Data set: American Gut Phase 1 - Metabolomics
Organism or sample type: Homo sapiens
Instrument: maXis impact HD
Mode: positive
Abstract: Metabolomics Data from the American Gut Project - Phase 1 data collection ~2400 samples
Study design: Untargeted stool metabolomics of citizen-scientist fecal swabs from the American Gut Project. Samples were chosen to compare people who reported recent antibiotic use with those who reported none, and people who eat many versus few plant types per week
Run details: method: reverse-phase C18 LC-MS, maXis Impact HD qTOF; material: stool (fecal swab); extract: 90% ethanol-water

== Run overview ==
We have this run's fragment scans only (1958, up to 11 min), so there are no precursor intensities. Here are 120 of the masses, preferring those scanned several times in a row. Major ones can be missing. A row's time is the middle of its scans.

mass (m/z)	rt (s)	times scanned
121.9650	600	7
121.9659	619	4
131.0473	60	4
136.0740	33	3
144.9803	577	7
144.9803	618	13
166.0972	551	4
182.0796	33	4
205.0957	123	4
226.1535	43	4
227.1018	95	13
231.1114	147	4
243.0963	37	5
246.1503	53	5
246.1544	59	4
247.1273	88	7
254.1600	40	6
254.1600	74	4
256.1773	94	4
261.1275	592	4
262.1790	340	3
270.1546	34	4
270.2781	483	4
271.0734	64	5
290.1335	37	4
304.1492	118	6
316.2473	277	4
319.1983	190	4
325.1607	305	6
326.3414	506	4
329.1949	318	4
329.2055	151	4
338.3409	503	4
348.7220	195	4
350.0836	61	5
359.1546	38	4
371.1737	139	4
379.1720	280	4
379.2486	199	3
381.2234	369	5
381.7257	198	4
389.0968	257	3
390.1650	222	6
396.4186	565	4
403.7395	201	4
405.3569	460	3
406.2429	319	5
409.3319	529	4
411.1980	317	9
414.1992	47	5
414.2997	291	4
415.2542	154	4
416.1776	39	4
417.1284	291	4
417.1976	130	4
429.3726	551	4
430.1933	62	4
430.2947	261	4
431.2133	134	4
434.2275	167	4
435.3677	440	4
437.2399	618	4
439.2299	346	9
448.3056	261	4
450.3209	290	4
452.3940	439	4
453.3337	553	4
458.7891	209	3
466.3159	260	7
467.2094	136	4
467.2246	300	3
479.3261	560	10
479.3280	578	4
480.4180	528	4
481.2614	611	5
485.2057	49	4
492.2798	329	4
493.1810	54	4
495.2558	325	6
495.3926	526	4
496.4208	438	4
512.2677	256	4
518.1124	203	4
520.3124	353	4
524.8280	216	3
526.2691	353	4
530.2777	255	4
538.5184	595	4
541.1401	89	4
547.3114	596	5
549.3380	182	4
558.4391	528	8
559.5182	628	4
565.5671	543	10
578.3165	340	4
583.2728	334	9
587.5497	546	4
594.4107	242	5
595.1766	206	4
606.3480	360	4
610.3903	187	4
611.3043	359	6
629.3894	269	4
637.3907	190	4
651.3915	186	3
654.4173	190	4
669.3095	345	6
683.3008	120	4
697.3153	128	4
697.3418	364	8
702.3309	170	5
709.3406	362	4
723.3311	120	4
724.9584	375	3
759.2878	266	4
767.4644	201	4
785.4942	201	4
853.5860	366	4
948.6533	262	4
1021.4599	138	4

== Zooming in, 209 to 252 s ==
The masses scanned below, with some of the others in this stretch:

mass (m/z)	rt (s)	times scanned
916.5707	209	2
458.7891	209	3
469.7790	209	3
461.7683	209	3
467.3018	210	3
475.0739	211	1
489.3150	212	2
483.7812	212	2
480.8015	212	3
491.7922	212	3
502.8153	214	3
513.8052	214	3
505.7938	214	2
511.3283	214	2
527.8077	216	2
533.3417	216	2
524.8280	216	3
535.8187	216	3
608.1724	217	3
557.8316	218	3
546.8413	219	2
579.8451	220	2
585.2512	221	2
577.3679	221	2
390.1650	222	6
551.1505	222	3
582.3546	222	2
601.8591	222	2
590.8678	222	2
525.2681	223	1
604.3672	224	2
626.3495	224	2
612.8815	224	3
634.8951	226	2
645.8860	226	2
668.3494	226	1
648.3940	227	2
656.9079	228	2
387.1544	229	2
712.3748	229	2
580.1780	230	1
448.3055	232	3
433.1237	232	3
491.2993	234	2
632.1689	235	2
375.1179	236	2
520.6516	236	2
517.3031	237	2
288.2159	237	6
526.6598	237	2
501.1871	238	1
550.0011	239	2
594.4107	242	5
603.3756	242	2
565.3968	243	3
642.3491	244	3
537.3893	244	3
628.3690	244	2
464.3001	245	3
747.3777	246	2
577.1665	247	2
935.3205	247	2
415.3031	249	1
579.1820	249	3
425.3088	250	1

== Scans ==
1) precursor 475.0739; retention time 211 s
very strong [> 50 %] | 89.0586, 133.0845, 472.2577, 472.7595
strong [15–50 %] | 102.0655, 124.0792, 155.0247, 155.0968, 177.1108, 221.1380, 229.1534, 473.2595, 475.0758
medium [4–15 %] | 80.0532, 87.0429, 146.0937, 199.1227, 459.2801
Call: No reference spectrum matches. Formula: undetermined. By mass alone: 89.0586 C4H9O2+, 87.0429 C4H7O2+. Often a marker: 89.0586 (polyethylene glycol unit); isomers are possible.

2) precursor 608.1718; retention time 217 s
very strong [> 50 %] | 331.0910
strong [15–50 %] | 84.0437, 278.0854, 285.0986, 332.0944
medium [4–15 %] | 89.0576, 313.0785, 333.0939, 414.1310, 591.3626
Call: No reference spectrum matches. Candidate ion formulas, none certain: C26H30N3O14+, score 0.09. By mass alone: 89.0576 C4H9O2+.

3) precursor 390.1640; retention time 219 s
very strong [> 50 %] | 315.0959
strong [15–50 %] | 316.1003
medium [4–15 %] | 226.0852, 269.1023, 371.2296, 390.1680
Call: Likely formula C19H23N3O6 ([M+H]+, ion C19H24N3O6+). (p = 0.83).
Peak assignments: 226.0852 = C14H12NO2+ (loss of C5H12N2O4); 315.0959 = C16H15N2O5+ (loss of C3H9NO)
Candidates for C19H23N3O6 [M+H]+, with the chance of each: CNCCOC(=O)C1=C(C)N=C(C)C(C(=O)OC)C1c1cccc([N+](=O)[O-])c1, p=0.39; other, p=0.61

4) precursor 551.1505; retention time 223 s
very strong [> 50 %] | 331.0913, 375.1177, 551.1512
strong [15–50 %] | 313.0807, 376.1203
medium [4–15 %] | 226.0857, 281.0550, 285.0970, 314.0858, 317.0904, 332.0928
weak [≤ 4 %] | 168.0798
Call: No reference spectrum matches. Candidate ion formulas, none certain: C24H27N2O13+, score 0.17. Losses from the precursor: C6H8O6 to 375.1177.

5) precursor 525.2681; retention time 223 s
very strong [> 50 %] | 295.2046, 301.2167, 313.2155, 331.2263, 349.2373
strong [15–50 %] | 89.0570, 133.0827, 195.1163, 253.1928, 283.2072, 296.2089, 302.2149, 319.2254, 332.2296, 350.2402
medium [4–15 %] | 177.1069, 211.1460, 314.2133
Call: Likely formula C27H40O10 ([M+H]+, ion C27H41O10+). (p = 0.73).
Peak assignments: 195.1163 = C15H15+; 211.1460 = C16H19+; 253.1928 = C19H25+; 295.2046 = C21H27O+; 301.2167 = C20H29O2+; 313.2155 = C21H29O2+; 319.2254 = C20H31O3+; 331.2263 = C21H31O3+ (loss of C6H10O7); 349.2373 = C21H33O4+ (loss of C6H8O6)
Candidates for C27H40O10 [M+H]+, with the chance of each: CC12CC(=O)C3C(CCC4CC(O)CCC43C)C1CCC2C(=O)COC1OC(C(=O)O)C(O)C(O)C1O, p=0.08; CC12CC(=O)C3C(CCC4CC(OC5OC(C(=O)O)C(O)C(O)C5O)CCC43C)C1CCC2C(=O)CO, p=0.07; CC12CCC(=O)CC1CCC1C2CCC2(C)C1CCC2(O)C(=O)COC1OC(C(=O)O)C(O)C(O)C1O (in silico), p=0.03; other, p=0.82

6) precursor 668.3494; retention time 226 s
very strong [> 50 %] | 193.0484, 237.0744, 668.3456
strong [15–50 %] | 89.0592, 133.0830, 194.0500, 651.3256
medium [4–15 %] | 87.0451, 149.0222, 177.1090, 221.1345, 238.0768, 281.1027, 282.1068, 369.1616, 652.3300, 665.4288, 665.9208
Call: Likely formula C30H50O15 ([M+NH4]+, ion C30H54NO15+). (p = 0.94). Likely class: Benzene and substituted derivatives.
Peak assignments: 87.0451 = C4H7O2+; 89.0592 = C4H9O2+; 149.0222 = C8H5O3+; 177.1090 = C8H17O4+; 193.0484 = C10H9O4+; 221.1345 = C10H21O5+; 237.0744 = C12H13O5+; 668.3456 = precursor

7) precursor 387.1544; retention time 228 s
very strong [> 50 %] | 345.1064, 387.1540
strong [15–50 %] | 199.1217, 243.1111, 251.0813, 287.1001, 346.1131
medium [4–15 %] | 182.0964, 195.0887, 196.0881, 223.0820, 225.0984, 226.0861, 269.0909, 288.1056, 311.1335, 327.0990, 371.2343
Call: Likely formula C20H22N2O6 ([M+H]+, ion C20H23N2O6+). (p = 0.93).
Peak assignments: 182.0964 = C13H12N+; 195.0887 = C13H11N2+ (loss of C7H12O6); 199.1217 = C13H15N2+ (loss of C7H8O6); 226.0861 = C14H12NO2+ (loss of C6H11NO4); 243.1111 = C14H15N2O2+ (loss of C6H8O4); 251.0813 = C15H11N2O2+ (loss of C5H12O4); 269.0909 = C15H13N2O3+ (loss of C5H10O3); 287.1001 = C15H15N2O4+ (loss of C5H8O2); 327.0990 = C17H15N2O5+ (loss of C3H8O); 345.1064 = C17H17N2O6+ (loss of C3H6); 387.1540 = precursor

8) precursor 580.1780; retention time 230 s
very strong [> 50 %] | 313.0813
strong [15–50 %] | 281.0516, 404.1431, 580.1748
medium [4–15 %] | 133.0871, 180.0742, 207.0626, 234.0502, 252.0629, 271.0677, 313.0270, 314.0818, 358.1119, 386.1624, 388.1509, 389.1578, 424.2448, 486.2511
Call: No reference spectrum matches. Candidate ion formulas, none certain: C25H30N3O13+, score 0.14. Losses from the precursor: C6H8O6 to 404.1431.

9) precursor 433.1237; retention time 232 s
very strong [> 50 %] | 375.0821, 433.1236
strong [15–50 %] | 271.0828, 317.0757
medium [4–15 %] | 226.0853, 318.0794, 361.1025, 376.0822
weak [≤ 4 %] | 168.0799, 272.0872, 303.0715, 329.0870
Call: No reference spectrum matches. Candidate ion formulas, none certain: C20H21N2O9+, score 0.17.

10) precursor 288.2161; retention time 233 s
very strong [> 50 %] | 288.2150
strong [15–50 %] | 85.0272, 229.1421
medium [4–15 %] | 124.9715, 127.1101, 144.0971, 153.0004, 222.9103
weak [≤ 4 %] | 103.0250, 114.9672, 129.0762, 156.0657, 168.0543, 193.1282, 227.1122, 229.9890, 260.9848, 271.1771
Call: Ion formula C15H30NO4+; adduct and structure open. (p = 0.99). Likely class: Fatty Acyls.
Peak assignments: 85.0272 = C4H5O2+; 127.1101 = C8H15O+ (loss of C7H15NO3); 156.0657 = C7H10NO3+; 229.1421 = C12H21O4+ (loss of C3H9N); 288.2150 = precursor

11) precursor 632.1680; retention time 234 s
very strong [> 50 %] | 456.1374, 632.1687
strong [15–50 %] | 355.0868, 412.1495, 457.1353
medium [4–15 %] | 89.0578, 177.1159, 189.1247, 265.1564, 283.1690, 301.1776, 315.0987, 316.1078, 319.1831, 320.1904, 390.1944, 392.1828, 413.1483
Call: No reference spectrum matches. Formula: undetermined. Losses from the precursor: C6H8O6 to 456.1374. By mass alone: 89.0578 C4H9O2+.

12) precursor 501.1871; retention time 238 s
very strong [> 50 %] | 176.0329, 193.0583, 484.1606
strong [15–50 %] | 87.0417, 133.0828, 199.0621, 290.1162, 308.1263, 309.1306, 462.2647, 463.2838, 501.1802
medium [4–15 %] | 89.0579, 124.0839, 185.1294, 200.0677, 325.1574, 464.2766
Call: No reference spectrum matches. Formula: undetermined. Losses from the precursor: NH3 to 484.1606, C6H8O6 to 325.1574. By mass alone: 89.0579 C4H9O2+, 87.0417 C4H7O2+.

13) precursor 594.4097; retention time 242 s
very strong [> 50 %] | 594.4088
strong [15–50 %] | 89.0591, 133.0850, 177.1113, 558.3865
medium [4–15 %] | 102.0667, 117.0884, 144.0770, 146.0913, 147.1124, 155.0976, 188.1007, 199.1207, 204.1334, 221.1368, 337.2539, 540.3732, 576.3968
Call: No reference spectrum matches. Candidate ion formulas, none certain: C32H56N3O7+, score 0.25. Losses from the precursor: H2O to 576.3968, 2 H2O to 558.3865, 3 H2O to 540.3732. By mass alone: 89.0591 C4H9O2+. Often a marker: 89.0591 (polyethylene glycol unit); isomers are possible.

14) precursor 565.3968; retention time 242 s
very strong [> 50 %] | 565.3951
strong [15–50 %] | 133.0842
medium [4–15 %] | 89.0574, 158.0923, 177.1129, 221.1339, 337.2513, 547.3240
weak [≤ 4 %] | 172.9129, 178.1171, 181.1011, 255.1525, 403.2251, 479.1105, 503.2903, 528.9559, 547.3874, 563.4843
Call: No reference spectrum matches. Candidate ion formulas, none certain: C30H53N4O6+, score 0.09. Losses from the precursor: H2O to 547.3874. By mass alone: 89.0574 C4H9O2+. Often a marker: 89.0574 (polyethylene glycol unit); isomers are possible.

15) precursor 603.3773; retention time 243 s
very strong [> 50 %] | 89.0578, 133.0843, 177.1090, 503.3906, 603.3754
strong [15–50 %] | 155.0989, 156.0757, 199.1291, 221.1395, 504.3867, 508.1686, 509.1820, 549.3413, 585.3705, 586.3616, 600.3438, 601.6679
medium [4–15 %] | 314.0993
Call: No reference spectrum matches. Candidate ion formulas, none certain: C30H55N2O10+, score 0.16. Losses from the precursor: 3 H2O to 549.3413. By mass alone: 89.0578 C4H9O2+. Often a marker: 89.0578 (polyethylene glycol unit); isomers are possible.

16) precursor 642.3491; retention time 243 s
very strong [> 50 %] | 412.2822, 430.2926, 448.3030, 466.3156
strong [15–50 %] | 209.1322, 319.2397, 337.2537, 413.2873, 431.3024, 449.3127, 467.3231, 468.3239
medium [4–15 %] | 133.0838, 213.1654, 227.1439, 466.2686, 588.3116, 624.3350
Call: Tentatively CC(CCC(=O)NCC(=O)O)C1CCC2C3C(O)CC4CC(OC5OC(C(=O)O)C(O)C(O)C5O)CCC4(C)C3CC(O)C12C or a related isomer (C32H51NO12, [M+H]+). (p = 0.52).
Peak assignments: 133.0838 = C6H13O3+; 209.1322 = C16H17+; 227.1439 = C16H19O+; 319.2397 = C24H31+; 412.2822 = C26H38NO3+; 430.2926 = C26H40NO4+; 448.3030 = C26H42NO5+ (loss of C6H10O7); 449.3127 = C23H45O8+ (loss of C9H7NO4); 466.3156 = C26H44NO6+ (loss of C6H8O6); 467.3231 = C23H47O9+ (loss of C9H5NO3); 468.3239 = C26H46NO6+ (loss of C6H6O6); 588.3116 = C32H46NO9+ (loss of 3 H2O); 624.3350 = C32H50NO11+ (loss of H2O)
Candidates for C32H51NO12 [M+H]+, with the chance of each: CC(CCC(=O)NCC(=O)O)C1CCC2C3C(O)CC4CC(OC5OC(C(=O)O)C(O)C(O)C5O)CCC4(C)C3CC(O)C12C, p=0.34; CC(CCC(=O)NCC(=O)O)C1CCC2C3CCC4CC(OC5OC(C(=O)O)C(O)C(O)C5O)CC(O)C4(C)C3CC(O)C12C, p=0.08; other, p=0.58

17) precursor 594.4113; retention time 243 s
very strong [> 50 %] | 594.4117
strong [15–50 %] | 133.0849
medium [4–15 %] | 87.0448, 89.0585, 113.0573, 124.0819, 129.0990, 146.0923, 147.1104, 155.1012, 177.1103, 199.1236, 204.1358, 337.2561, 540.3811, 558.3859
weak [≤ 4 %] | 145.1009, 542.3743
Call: Best ion formula, uncertain: C32H56N3O7+. (p = 0.58).
Peak assignments: 87.0448 = C4H7O2+; 145.1009 = C11H13+; 146.0923 = C5H12N3O2+; 147.1104 = C6H15N2O2+; 199.1236 = C13H15N2+; 204.1358 = C13H18NO+; 337.2561 = C17H37O6+; 542.3743 = C28H52N3O7+ (loss of C4H4); 558.3859 = C32H52N3O5+ (loss of 2 H2O); 594.4117 = precursor
Candidates for C32H55N3O7 [M+H]+, with the chance of each: CC(CCC(=O)NCC(=O)NCCCCC(N)C(=O)O)C1CCC2C3C(O)CC4CC(O)CCC4(C)C3CC(O)C12C, p=0.26; CC(CCC(=O)NCC(=O)NC(CCCCN)C(=O)O)C1CCC2C3C(O)CC4CC(O)CCC4(C)C3CC(O)C12C, p=0.18; other, p=0.56

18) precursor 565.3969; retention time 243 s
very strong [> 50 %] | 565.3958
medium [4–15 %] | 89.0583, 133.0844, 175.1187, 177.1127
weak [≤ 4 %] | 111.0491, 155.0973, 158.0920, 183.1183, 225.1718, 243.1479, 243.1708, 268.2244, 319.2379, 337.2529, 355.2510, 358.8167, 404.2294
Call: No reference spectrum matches. Formula: undetermined. By mass alone: 89.0583 C4H9O2+. Often a marker: 89.0583 (polyethylene glycol unit); isomers are possible.

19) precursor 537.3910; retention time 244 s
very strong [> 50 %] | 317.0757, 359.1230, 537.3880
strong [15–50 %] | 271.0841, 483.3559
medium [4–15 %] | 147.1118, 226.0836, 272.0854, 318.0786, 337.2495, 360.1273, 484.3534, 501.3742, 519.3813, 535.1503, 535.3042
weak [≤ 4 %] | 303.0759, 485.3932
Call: Ion formula C30H53N2O6+; adduct and structure open. A better scan would help confirm this.

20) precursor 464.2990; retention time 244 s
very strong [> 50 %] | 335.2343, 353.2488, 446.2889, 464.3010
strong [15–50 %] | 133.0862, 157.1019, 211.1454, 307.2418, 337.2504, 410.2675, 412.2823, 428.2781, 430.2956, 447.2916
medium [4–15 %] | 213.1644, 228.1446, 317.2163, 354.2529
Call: Best ion formula, uncertain: C26H42NO6+. (p = 0.87).
Peak assignments: 157.1019 = C12H13+; 211.1454 = C16H19+; 213.1644 = C16H21+; 307.2418 = C23H31+; 335.2343 = C24H31O+; 337.2504 = C24H33O+; 353.2488 = C24H33O2+; 410.2675 = C26H36NO3+ (loss of 3 H2O); 428.2781 = C26H38NO4+ (loss of 2 H2O); 446.2889 = C26H40NO5+ (loss of H2O); 464.3010 = precursor

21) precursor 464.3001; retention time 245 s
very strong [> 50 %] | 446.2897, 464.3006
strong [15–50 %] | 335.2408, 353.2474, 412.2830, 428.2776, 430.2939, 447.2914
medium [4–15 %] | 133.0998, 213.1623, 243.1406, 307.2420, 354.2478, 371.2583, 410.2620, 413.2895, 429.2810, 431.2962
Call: Likely formula C26H41NO6 ([M+H]+, ion C26H42NO6+). (p = 0.74).
Peak assignments: 133.0998 = C10H13+; 213.1623 = C16H21+; 335.2408 = C17H35O6+ (loss of C9H7N); 353.2474 = C24H33O2+; 371.2583 = C24H35O3+ (loss of C2H7NO3); 428.2776 = C26H38NO4+ (loss of 2 H2O); 446.2897 = C26H40NO5+ (loss of H2O); 464.3006 = precursor
Candidates for C26H41NO6 [M+H]+, with the chance of each: CC(CCC(=O)NCC(=O)O)C1CCC2C3C(O)CC4CC(O)CCC4(C)C3CC(=O)C12C (in silico), p=0.17; other, p=0.83

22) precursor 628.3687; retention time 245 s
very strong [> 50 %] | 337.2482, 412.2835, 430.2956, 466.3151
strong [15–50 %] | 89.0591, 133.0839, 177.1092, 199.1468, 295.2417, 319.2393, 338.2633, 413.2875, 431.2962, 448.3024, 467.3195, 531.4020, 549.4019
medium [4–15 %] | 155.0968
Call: Likely formula C32H53NO11 ([M+H]+, ion C32H54NO11+). (p = 0.93). Likely class: Steroids and steroid derivatives.
Peak assignments: 89.0591 = C4H9O2+; 133.0839 = C6H13O3+; 177.1092 = C8H17O4+; 199.1468 = C15H19+; 295.2417 = C22H31+; 319.2393 = C24H31+; 337.2482 = C24H33O+; 338.2633 = C20H36NO3+; 412.2835 = C19H42NO8+; 430.2956 = C26H40NO4+ (loss of C6H14O7); 448.3024 = C26H42NO5+ (loss of C6H12O6); 466.3151 = C26H44NO6+ (loss of C6H10O5)
Candidates for C32H53NO11 [M+H]+, with the chance of each: CC(CCC(=O)NCC(=O)O)C1CCC2C3C(O)CC4CC(OC5OC(CO)C(O)C(O)C5O)CCC4(C)C3CC(O)C12C (in silico), p=0.08; CC(CCC(=O)NCC(=O)O)C1CCC2C3C(O)CC4CC(O)CCC4(C)C3CC(OC3OC(CO)C(O)C(O)C3O)C12C (in silico), p=0.05; CC(CCC(=O)NCC(=O)O)C1CCC2C3C(OC4OC(CO)C(O)C(O)C4O)CC4CC(O)CCC4(C)C3CC(O)C12C (in silico), p=0.03; other, p=0.84

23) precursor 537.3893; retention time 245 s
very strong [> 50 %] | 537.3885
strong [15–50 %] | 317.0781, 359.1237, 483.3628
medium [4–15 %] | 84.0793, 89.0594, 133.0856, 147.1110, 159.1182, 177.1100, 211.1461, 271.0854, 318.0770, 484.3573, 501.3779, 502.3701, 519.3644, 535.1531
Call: Ion formula C30H53N2O6+; adduct and structure open. A better scan would help confirm this.

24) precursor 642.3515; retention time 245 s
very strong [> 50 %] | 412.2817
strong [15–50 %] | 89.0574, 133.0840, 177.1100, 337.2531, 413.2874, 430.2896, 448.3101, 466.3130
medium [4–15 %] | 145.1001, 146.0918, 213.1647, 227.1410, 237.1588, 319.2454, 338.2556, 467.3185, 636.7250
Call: Best ion formula, uncertain: C32H52NO12+. (p = 0.64).
Peak assignments: 89.0574 = C4H9O2+; 133.0840 = C6H13O3+; 145.1001 = C11H13+; 177.1100 = C8H17O4+; 213.1647 = C16H21+; 227.1410 = C16H19O+; 319.2454 = C17H35O5+; 412.2817 = C26H38NO3+; 430.2896 = C26H40NO4+; 466.3130 = C26H44NO6+ (loss of C6H8O6); 467.3185 = C23H47O9+ (loss of C9H5NO3)
Candidates for C32H51NO12 [M+H]+, with the chance of each: CC(CCC(=O)NCC(=O)O)C1CCC2C3C(O)CC4CC(OC5OC(C(=O)O)C(O)C(O)C5O)CCC4(C)C3CC(O)C12C, p=0.38; CC(CCC(=O)NCC(=O)O)C1CCC2C3CCC4CC(OC5OC(C(=O)O)C(O)C(O)C5O)CC(O)C4(C)C3CC(O)C12C, p=0.04; other, p=0.58

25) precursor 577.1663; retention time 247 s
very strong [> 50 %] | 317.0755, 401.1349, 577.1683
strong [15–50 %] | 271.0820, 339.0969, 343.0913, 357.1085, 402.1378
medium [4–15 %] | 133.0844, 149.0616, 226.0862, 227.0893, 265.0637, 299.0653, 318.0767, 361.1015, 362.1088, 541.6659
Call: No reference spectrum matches. Candidate ion formulas, none certain: C26H29N2O13+, score 0.10. Losses from the precursor: C6H8O6 to 401.1349.

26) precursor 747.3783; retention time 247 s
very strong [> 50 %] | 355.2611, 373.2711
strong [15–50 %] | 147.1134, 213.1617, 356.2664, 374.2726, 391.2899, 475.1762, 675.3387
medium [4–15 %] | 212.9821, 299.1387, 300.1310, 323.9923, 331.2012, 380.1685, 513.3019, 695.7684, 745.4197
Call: Best ion formula, uncertain: C36H59O16+. (p = 0.61).
Peak assignments: 213.1617 = C16H21+; 299.1387 = C22H19O+; 331.2012 = C24H27O+; 355.2611 = C24H35O2+; 373.2711 = C24H37O3+; 475.1762 = C21H31O12+; 513.3019 = C27H45O9+; 675.3387 = C36H51O12+

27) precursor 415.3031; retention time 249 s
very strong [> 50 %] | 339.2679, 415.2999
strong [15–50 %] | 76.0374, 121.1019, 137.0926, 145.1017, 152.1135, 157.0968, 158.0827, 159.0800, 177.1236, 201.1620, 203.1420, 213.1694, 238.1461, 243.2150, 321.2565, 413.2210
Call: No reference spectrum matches. Formula: undetermined. By mass alone: 121.1019 C9H13+, 76.0374 C2H6NO2+.

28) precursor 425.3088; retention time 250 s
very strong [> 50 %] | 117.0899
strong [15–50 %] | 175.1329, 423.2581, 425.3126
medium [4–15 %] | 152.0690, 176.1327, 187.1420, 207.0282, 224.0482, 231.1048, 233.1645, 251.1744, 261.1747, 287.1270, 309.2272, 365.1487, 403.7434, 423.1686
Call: [M+H]+ of C21H44O8, probably PPG (7), CC(O)COC(C)COC(C)COC(C)COC(C)COC(C)COC(C)CO. (p = 0.82).
Peak assignments: 117.0899 = C6H13O2+; 175.1329 = C9H19O3+; 309.2272 = C15H33O6+ (loss of C6H12O2); 425.3126 = precursor
Candidates for C21H44O8 [M+H]+, with the chance of each: PPG (7), CC(O)COC(C)COC(C)COC(C)COC(C)COC(C)COC(C)CO, p=0.82; other, p=0.18

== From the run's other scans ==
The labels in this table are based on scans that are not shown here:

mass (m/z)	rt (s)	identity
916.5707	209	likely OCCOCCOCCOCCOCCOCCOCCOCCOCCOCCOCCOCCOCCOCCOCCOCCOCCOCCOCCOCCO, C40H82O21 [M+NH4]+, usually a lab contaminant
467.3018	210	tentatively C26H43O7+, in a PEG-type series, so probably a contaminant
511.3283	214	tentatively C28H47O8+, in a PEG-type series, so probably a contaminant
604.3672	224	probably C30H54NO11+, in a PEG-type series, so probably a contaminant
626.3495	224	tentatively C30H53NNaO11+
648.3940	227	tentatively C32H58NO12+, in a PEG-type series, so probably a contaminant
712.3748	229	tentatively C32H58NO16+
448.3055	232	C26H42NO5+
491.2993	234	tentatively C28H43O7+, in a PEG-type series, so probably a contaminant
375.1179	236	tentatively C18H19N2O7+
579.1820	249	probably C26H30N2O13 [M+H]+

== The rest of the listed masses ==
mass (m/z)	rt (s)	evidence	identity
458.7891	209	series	likely a PEG-type polymer or detergent, one of a series with steps of C2H4O
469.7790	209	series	likely a PEG-type polymer or detergent, one of a series with steps of C2H4O
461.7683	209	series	likely a PEG-type polymer or detergent, one of a series with steps of C2H4O
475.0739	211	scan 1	no label
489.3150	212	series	likely a PEG-type polymer or detergent, one of a series with steps of C2H4O
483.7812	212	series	likely a PEG-type polymer or detergent, one of a series with steps of C2H4O
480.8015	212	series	likely a PEG-type polymer or detergent, one of a series with steps of C2H4O
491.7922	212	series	likely a PEG-type polymer or detergent, one of a series with steps of C2H4O
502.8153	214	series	likely a PEG-type polymer or detergent, one of a series with steps of C2H4O
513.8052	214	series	likely a PEG-type polymer or detergent, one of a series with steps of C2H4O
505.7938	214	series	likely a PEG-type polymer or detergent, one of a series with steps of C2H4O
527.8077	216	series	likely a PEG-type polymer or detergent, one of a series with steps of C2H4O
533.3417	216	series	likely a PEG-type polymer or detergent, one of a series with steps of C2H4O
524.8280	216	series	likely a PEG-type polymer or detergent, one of a series with steps of C2H4O
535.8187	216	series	likely a PEG-type polymer or detergent, one of a series with steps of C2H4O
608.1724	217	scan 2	no label
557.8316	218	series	likely a PEG-type polymer or detergent, one of a series with steps of C2H4O
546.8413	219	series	likely a PEG-type polymer or detergent, one of a series with steps of C2H4O
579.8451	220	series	likely a PEG-type polymer or detergent, one of a series with steps of C2H4O
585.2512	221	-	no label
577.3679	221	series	likely a PEG-type polymer or detergent, one of a series with steps of C2H4O
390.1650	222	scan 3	probably C19H23N3O6 [M+H]+
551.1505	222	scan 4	no label
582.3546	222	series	likely a PEG-type polymer or detergent, one of a series with steps of C2H4O
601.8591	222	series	likely a PEG-type polymer or detergent, one of a series with steps of C2H4O
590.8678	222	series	likely a PEG-type polymer or detergent, one of a series with steps of C2H4O
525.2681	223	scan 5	probably C27H40O10 [M+H]+
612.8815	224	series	likely a PEG-type polymer or detergent, one of a series with steps of C2H4O
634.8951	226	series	likely a PEG-type polymer or detergent, one of a series with steps of C2H4O
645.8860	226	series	likely a PEG-type polymer or detergent, one of a series with steps of C2H4O
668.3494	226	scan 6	probably C30H50O15 [M+NH4]+
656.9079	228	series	likely a PEG-type polymer or detergent, one of a series with steps of C2H4O
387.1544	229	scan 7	probably C20H22N2O6 [M+H]+
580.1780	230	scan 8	no label
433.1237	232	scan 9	no label
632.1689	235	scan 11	no label
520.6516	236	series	likely a PEG-type polymer or detergent, one of a series with steps of C2H4O
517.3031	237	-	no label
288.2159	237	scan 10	C15H30NO4+
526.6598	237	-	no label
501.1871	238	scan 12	no label
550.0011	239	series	likely a PEG-type polymer or detergent, one of a series with steps of C2H4O
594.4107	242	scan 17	tentatively C32H56N3O7+
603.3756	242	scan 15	no label
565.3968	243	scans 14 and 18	no label
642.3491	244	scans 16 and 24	tentatively CC(CCC(=O)NCC(=O)O)C1CCC2C3C(O)CC4CC(OC5OC(C(=O)O)C(O)C(O)C5O)CCC4(C)C3CC(O)C12C or an isomer, C32H51NO12 [M+H]+
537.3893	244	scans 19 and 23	probably C30H53N2O6+
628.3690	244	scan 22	probably C32H53NO11 [M+H]+
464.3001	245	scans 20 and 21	probably C26H41NO6 [M+H]+
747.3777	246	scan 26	tentatively C36H59O16+
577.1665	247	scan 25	no label
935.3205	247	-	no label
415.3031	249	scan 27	no label
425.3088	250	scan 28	likely PPG (7), C21H44O8 [M+H]+, usually a lab contaminant